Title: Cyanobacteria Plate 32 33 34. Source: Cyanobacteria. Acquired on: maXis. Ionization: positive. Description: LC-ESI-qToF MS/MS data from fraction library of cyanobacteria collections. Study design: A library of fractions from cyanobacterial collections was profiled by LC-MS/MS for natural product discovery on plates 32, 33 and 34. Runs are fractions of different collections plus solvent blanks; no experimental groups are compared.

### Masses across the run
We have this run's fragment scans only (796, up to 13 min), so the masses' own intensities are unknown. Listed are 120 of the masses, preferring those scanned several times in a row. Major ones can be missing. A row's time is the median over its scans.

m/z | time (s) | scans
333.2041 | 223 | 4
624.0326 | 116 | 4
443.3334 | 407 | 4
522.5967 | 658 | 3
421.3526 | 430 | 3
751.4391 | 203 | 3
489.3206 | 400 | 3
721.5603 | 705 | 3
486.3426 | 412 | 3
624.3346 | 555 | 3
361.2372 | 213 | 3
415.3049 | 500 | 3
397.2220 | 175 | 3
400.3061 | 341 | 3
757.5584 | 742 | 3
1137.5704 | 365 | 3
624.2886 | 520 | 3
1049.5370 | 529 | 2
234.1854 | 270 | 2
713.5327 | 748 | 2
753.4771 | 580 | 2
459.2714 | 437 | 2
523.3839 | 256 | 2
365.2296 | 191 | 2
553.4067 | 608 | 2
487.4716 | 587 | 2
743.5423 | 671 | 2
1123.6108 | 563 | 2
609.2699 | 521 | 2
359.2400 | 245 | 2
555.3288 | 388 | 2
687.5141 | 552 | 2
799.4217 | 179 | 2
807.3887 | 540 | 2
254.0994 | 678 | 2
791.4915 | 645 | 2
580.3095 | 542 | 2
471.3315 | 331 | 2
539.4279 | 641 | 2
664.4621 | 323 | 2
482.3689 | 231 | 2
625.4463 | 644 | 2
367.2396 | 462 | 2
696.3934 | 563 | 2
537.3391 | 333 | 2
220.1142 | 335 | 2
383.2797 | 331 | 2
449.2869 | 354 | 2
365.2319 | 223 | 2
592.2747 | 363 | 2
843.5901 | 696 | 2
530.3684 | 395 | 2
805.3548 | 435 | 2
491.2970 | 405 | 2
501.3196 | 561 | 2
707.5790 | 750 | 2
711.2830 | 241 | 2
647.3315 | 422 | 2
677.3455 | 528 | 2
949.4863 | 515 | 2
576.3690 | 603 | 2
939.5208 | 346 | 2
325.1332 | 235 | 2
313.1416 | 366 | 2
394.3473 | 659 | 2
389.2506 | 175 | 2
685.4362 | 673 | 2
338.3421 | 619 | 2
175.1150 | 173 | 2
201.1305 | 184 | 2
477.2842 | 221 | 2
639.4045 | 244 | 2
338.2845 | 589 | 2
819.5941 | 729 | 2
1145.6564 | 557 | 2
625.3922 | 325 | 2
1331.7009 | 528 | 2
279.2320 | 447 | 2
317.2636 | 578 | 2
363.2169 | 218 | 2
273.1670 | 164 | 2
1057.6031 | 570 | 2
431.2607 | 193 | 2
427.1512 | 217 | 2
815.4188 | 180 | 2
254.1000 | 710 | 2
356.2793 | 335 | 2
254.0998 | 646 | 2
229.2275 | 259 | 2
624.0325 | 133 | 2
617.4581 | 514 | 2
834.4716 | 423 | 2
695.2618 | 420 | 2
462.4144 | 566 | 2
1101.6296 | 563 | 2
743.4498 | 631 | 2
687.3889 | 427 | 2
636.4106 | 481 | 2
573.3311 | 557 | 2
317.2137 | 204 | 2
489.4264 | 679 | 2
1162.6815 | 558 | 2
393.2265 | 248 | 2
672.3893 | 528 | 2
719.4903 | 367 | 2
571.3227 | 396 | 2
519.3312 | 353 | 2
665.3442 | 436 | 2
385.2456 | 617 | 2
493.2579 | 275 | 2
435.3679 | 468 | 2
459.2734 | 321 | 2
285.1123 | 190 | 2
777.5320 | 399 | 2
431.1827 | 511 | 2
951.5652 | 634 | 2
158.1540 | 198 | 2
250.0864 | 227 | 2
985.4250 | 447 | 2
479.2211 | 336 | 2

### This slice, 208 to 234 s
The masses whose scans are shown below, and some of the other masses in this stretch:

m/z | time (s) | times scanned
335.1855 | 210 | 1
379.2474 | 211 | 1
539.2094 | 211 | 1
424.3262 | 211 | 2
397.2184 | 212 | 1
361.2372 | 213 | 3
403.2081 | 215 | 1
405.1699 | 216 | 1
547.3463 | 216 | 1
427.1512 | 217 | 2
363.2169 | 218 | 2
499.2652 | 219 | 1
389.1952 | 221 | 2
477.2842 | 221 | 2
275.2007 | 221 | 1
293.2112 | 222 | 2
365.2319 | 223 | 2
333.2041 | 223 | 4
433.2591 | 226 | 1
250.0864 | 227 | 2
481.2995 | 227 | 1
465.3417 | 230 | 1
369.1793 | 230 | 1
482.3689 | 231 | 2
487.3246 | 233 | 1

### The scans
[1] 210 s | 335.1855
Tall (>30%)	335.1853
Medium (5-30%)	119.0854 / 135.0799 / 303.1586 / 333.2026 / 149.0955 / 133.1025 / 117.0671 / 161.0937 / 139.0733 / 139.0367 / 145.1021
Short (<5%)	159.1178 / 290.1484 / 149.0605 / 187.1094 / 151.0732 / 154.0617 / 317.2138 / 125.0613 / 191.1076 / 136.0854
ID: The ion is C19H27O5+.

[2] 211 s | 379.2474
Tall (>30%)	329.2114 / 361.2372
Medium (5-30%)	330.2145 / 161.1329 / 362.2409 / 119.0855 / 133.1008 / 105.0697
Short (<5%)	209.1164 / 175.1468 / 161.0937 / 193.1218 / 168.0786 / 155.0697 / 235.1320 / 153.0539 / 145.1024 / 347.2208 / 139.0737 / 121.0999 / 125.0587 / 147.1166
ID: Best ion formula, uncertain: C22H35O5+.
Annotated peaks:
105.0697 C8H9+
119.0855 C9H11+
133.1008 C10H13+
161.1329 C12H17+
209.1164 C12H17O3+
329.2114 C21H29O3+
361.2372 C22H33O4+ loss of H2O

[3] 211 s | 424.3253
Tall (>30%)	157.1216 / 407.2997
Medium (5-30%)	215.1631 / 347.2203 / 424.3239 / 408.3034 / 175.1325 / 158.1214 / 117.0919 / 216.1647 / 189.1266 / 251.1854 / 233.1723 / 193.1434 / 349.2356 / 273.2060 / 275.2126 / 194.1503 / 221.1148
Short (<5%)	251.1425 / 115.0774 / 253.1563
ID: Likely formula C21H42O7 ([M+NH4]+, ion C21H46NO7+).
Annotated peaks:
117.0919 C6H13O2+
157.1216 C9H17O2+
175.1325 C9H19O3+
189.1266 C13H17O+
193.1434 C9H21O4+
215.1631 C12H23O3+
251.1854 C12H27O5+
407.2997 C21H43O7+ loss of NH3
424.3239 C21H46NO7+ precursor
Ranked candidates for C21H42O7 [M+NH4]+:
C=CCOCC(C)OCC(C)OCC(C)OCC(C)OCC(C)OCC(C)O, p=0.48
1,5,9,13,17,21,25-heptaoxacyclooctacosane, C1COCCCOCCCOCCCOCCCOCCCOCCCOC1, p=0.03
something else, p=0.49

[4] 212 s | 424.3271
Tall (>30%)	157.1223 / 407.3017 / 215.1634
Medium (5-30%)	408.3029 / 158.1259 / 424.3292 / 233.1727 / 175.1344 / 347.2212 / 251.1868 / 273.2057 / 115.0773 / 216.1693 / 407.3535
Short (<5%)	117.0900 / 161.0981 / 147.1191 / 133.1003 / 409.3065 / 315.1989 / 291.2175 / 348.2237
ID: Likely formula C21H42O7 ([M+NH4]+, ion C21H46NO7+). Likely class: Organooxygen compounds.
Annotated peaks:
117.0900 C6H13O2+
133.1003 C10H13+
157.1223 C9H17O2+
215.1634 C12H23O3+
251.1868 C12H27O5+
407.3017 C21H43O7+ loss of NH3
424.3292 C21H46NO7+ precursor
Ranked candidates for C21H42O7 [M+NH4]+:
C=CCOCC(C)OCC(C)OCC(C)OCC(C)OCC(C)OCC(C)O, p=0.48
1,5,9,13,17,21,25-heptaoxacyclooctacosane, C1COCCCOCCCOCCCOCCCOCCCOCCCOC1, p=0.03
something else, p=0.49

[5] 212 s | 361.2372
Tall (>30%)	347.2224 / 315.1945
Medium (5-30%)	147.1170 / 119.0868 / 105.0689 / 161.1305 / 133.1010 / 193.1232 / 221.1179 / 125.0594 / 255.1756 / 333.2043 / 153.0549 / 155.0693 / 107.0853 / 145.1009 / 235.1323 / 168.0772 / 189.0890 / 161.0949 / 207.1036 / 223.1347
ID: The ion is C22H33O4+.
Annotated peaks:
105.0689 C8H9+
107.0853 C8H11+
125.0594 C7H9O2+
133.1010 C10H13+
145.1009 C11H13+
147.1170 C11H15+
153.0549 C8H9O3+
155.0693 C8H11O3+
161.0949 C11H13O+
193.1232 C12H17O2+
221.1179 C13H17O3+
235.1323 C14H19O3+
255.1756 C18H23O+
315.1945 C20H27O3+ loss of C2H6O
333.2043 C20H29O4+ loss of C2H4
347.2224 C21H31O4+ loss of CH2

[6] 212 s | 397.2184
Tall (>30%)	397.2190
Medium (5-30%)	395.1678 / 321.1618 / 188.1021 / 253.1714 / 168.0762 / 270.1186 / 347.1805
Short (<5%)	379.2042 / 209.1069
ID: Best ion formula, uncertain: C19H34NaO7+. This ion alone may not settle the call.

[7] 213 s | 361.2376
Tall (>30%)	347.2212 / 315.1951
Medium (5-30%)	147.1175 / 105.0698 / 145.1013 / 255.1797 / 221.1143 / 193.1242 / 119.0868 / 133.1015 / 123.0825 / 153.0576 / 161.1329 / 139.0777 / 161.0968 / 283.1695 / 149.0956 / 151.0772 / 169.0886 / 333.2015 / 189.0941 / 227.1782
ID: The ion is C22H33O4+.
Annotated peaks:
105.0698 C8H9+
133.1015 C10H13+
145.1013 C11H13+
147.1175 C11H15+
149.0956 C10H13O+
161.0968 C11H13O+
161.1329 C12H17+
227.1782 C17H23+
283.1695 C19H23O2+
315.1951 C20H27O3+ loss of C2H6O
347.2212 C21H31O4+ loss of CH2

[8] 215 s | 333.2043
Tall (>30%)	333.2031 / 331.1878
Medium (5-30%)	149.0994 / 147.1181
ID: Best ion formula, uncertain: C18H30NaO4+.

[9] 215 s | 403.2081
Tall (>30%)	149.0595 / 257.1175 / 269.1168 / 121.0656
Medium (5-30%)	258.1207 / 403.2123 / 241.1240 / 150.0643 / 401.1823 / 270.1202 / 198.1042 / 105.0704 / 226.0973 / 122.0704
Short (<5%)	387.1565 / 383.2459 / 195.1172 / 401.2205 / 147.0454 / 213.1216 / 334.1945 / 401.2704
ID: By mass alone: 121.0656 C8H9O+, 105.0704 C8H9+. No formula scored well. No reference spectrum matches.

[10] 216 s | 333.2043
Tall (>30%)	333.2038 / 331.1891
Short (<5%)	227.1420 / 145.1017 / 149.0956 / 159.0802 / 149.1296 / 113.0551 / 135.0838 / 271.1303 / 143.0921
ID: Best ion formula, uncertain: C18H30NaO4+. This scan alone may not settle the call.

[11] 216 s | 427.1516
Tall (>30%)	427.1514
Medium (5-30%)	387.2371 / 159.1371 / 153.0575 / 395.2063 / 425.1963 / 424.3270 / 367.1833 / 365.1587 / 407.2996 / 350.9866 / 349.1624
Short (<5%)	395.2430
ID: The ion is C22H28KO6+. This ion alone may not settle the call.

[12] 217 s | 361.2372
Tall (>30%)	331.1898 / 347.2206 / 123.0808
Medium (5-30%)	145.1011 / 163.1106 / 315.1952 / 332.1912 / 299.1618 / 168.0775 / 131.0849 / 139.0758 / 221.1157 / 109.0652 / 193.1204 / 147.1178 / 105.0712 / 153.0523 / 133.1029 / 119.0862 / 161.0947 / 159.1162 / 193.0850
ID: Likely formula C22H32O4 ([M+H]+, ion C22H33O4+).
Annotated peaks:
109.0652 C7H9O+
119.0862 C9H11+
123.0808 C8H11O+
131.0849 C10H11+
139.0758 C8H11O2+
145.1011 C11H13+
147.1178 C11H15+
159.1162 C12H15+
163.1106 C11H15O+
168.0775 C9H12O3+•
193.0850 C11H13O3+
221.1157 C13H17O3+
315.1952 C20H27O3+ loss of C2H6O
331.1898 C20H27O4+ loss of C2H6
347.2206 C21H31O4+ loss of CH2

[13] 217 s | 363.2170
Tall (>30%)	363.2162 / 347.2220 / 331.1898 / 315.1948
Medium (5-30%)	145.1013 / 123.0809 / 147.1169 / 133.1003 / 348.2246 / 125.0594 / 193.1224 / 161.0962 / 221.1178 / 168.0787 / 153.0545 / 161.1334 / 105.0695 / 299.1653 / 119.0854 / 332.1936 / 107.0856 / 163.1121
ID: The ion is C21H31O5+.
Annotated peaks:
105.0695 C8H9+
107.0856 C8H11+
119.0854 C9H11+
123.0809 C8H11O+
125.0594 C7H9O2+
133.1003 C10H13+
145.1013 C11H13+
147.1169 C11H15+
153.0545 C8H9O3+
161.0962 C11H13O+
161.1334 C12H17+
163.1121 C11H15O+
168.0787 C9H12O3+•
193.1224 C12H17O2+
221.1178 C13H17O3+
299.1653 C19H23O3+
315.1948 C20H27O3+ loss of CH4O2
331.1898 C20H27O4+ loss of CH4O
363.2162 C21H31O5+ precursor

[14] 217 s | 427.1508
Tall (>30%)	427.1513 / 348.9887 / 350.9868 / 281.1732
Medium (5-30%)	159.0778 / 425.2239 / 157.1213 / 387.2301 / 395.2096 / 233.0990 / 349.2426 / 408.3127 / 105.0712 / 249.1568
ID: Best ion formula, uncertain: C22H28KO6+. This ion alone may not settle the call. Much of the strong signal is not assigned to this ion.

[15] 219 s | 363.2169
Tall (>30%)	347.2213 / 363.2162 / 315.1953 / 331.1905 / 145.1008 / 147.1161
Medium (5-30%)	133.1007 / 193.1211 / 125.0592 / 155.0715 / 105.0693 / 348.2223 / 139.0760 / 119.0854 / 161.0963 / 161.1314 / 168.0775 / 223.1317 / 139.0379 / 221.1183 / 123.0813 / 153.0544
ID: The ion is C21H31O5+.
Annotated peaks:
105.0693 C8H9+
119.0854 C9H11+
123.0813 C8H11O+
125.0592 C7H9O2+
133.1007 C10H13+
139.0379 C7H7O3+
139.0760 C8H11O2+
145.1008 C11H13+
147.1161 C11H15+
153.0544 C8H9O3+
161.0963 C11H13O+
161.1314 C12H17+
168.0775 C9H12O3+•
193.1211 C12H17O2+
221.1183 C13H17O3+
223.1317 C13H19O3+
315.1953 C20H27O3+ loss of CH4O2
331.1905 C20H27O4+ loss of CH4O
363.2162 C21H31O5+ precursor

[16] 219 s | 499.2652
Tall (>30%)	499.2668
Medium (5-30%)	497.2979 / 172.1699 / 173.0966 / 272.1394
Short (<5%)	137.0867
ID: The ion is C27H40NaO7+. This ion alone may not settle the call.

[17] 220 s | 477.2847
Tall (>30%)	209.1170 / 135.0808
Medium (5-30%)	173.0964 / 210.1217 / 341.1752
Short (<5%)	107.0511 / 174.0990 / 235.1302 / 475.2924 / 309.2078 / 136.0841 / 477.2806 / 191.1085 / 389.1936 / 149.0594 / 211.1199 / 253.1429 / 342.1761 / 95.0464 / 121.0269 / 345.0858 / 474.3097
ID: [M+H]+ of C27H40O7, probably CCCCOCCOCC(O)COc1ccc(C(C)(C)c2ccc(OCC(O)CO)cc2)cc1. Likely class: Benzene and substituted derivatives.
Annotated peaks:
135.0808 C9H11O+
173.0964 C12H13O+
209.1170 C12H17O3+
477.2806 C27H41O7+ precursor
Ranked candidates for C27H40O7 [M+H]+:
CCCCOCCOCC(O)COc1ccc(C(C)(C)c2ccc(OCC(O)CO)cc2)cc1, p=0.72
something else, p=0.28

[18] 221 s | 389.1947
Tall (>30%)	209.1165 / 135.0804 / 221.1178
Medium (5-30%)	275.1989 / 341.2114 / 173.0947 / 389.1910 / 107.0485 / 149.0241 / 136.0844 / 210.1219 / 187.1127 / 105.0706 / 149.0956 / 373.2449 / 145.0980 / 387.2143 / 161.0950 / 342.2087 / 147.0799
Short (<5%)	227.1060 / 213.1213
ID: Likely formula C22H28O6 ([M+H]+, ion C22H29O6+). Likely class: Benzene and substituted derivatives.
Annotated peaks:
105.0706 C8H9+
107.0485 C7H7O+
135.0804 C9H11O+
147.0799 C10H11O+
149.0241 C8H5O3+
149.0956 C10H13O+
161.0950 C11H13O+
187.1127 C13H15O+
209.1165 C12H17O3+
221.1178 C13H17O3+
227.1060 C15H15O2+
275.1989 C18H27O2+
389.1910 C22H29O6+ precursor

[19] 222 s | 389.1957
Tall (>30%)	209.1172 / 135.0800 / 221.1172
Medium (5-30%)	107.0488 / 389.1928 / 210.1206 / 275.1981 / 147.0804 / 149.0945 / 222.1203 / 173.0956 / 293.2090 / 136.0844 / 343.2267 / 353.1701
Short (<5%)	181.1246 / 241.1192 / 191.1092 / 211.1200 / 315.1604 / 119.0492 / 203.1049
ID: Likely formula C22H28O6 ([M+H]+, ion C22H29O6+). Likely class: Benzene and substituted derivatives.
Annotated peaks:
107.0488 C7H7O+
135.0800 C9H11O+
147.0804 C10H11O+
173.0956 C12H13O+
209.1172 C12H17O3+
221.1172 C13H17O3+
389.1928 C22H29O6+ precursor

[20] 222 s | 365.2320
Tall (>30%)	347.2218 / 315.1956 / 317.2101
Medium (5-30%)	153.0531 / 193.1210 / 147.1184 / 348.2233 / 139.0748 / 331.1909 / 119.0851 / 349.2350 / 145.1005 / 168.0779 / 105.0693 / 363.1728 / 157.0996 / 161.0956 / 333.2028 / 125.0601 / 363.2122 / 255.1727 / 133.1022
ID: Best ion formula, uncertain: C21H33O5+.
Annotated peaks:
105.0693 C8H9+
119.0851 C9H11+
125.0601 C7H9O2+
133.1022 C10H13+
139.0748 C8H11O2+
145.1005 C11H13+
161.0956 C11H13O+
168.0779 C9H12O3+•
193.1210 C12H17O2+
255.1727 C18H23O+
315.1956 C20H27O3+
317.2101 C20H29O3+ loss of CH4O2
331.1909 C20H27O4+
347.2218 C21H31O4+ loss of H2O

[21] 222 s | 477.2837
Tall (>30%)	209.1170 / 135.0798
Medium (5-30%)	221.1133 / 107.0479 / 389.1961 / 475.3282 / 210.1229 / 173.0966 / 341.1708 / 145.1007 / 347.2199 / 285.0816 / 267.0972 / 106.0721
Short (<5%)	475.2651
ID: Tentatively CCCCOCCOCC(O)COc1ccc(C(C)(C)c2ccc(OCC(O)CO)cc2)cc1 (C27H40O7, [M+H]+). Likely class: Benzene and substituted derivatives.
Annotated peaks:
135.0798 C9H11O+
145.1007 C11H13+
173.0966 C12H13O+
209.1170 C12H17O3+
347.2199 C21H31O4+
389.1961 C22H29O6+ loss of C5H12O
Ranked candidates for C27H40O7 [M+H]+:
CCCCOCCOCC(O)COc1ccc(C(C)(C)c2ccc(OCC(O)CO)cc2)cc1, p=0.70
something else, p=0.30

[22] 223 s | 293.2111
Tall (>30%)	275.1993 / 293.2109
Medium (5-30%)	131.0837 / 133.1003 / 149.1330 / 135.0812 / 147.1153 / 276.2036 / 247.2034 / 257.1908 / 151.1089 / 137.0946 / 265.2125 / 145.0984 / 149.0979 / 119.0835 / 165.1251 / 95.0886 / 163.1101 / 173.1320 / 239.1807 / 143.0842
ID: The ion is C18H29O3+.

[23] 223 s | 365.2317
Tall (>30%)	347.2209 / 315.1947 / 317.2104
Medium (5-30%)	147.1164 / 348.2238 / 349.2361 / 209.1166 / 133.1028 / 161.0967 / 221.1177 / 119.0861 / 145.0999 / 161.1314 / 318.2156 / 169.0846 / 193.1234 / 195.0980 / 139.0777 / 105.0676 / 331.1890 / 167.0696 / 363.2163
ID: Best ion formula, uncertain: C21H33O5+.
Annotated peaks:
119.0861 C9H11+
147.1164 C11H15+
161.0967 C11H13O+
161.1314 C12H17+
167.0696 C9H11O3+
193.1234 C12H17O2+
209.1166 C12H17O3+
221.1177 C13H17O3+
315.1947 C20H27O3+
317.2104 C20H29O3+ loss of CH4O2
331.1890 C20H27O4+
347.2209 C21H31O4+ loss of H2O

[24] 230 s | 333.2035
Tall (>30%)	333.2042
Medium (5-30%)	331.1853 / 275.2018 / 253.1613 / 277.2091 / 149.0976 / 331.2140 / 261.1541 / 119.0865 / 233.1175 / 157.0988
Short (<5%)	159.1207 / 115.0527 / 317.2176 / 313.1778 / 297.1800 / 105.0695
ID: Best ion formula, uncertain: C18H30NaO4+. This scan alone may not settle the call.

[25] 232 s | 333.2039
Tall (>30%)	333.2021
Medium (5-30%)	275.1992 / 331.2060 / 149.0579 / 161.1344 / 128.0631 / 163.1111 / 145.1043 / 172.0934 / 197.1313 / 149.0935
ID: Best ion formula, uncertain: C18H30NaO4+.
Annotated peaks:
128.0631 C10H8+•
149.0579 C7H10NaO2+
149.0935 C8H14NaO+
163.1111 C11H15O+
333.2021 C18H30NaO4+ precursor

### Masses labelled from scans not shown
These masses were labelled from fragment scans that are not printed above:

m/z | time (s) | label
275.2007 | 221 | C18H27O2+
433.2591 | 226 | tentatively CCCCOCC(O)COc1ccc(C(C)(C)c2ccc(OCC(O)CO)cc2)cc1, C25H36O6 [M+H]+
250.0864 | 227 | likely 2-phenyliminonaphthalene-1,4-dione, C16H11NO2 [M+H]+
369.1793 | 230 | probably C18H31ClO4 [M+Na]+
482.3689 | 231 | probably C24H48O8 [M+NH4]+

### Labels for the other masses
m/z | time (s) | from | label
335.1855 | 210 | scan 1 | probably C19H27O5+
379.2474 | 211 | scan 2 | tentatively C22H35O5+
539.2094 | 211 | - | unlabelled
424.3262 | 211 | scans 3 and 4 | probably C21H42O7 [M+NH4]+
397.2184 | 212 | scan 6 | tentatively C19H34NaO7+
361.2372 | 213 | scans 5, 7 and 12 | probably C22H32O4 [M+H]+
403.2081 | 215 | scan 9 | unlabelled
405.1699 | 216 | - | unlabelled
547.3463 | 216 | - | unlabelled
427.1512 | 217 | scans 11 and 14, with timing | probably [M+K]+ of the molecule that gives 389.1952 (C22H28O6)
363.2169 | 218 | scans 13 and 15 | C21H31O5+
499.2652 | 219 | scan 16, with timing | probably [M+Na]+ of the molecule that gives 477.2842 (C27H40O7), usually a lab contaminant
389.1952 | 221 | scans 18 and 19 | probably C22H28O6 [M+H]+
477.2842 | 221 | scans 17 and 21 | likely CCCCOCCOCC(O)COc1ccc(C(C)(C)c2ccc(OCC(O)CO)cc2)cc1, C27H40O7 [M+H]+, usually a lab contaminant
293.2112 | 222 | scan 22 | probably C18H29O3+
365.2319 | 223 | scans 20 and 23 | tentatively C21H33O5+
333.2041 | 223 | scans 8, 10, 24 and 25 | tentatively C18H30NaO4+
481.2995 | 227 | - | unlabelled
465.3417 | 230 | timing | probably [M+H]+ of the molecule that gives 482.3689 (C24H48O8)
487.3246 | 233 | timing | probably [M+Na]+ of the molecule that gives 482.3689 (C24H48O8)

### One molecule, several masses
- At 221 s, 2 masses probably come from one molecule, C22H28O6: 389.1952 [M+H]+ and 427.1512 [M+K]+.
- At 221 s, 2 masses probably come from one molecule, likely CCCCOCCOCC(O)COc1ccc(C(C)(C)c2ccc(OCC(O)CO)cc2)cc1 (C27H40O7), usually a lab contaminant: 477.2842 [M+H]+ and 499.2652 [M+Na]+.
- At 231 s, 3 masses probably come from one molecule, C24H48O8: 482.3689 [M+NH4]+, 465.3417 [M+H]+ and 487.3246 [M+Na]+.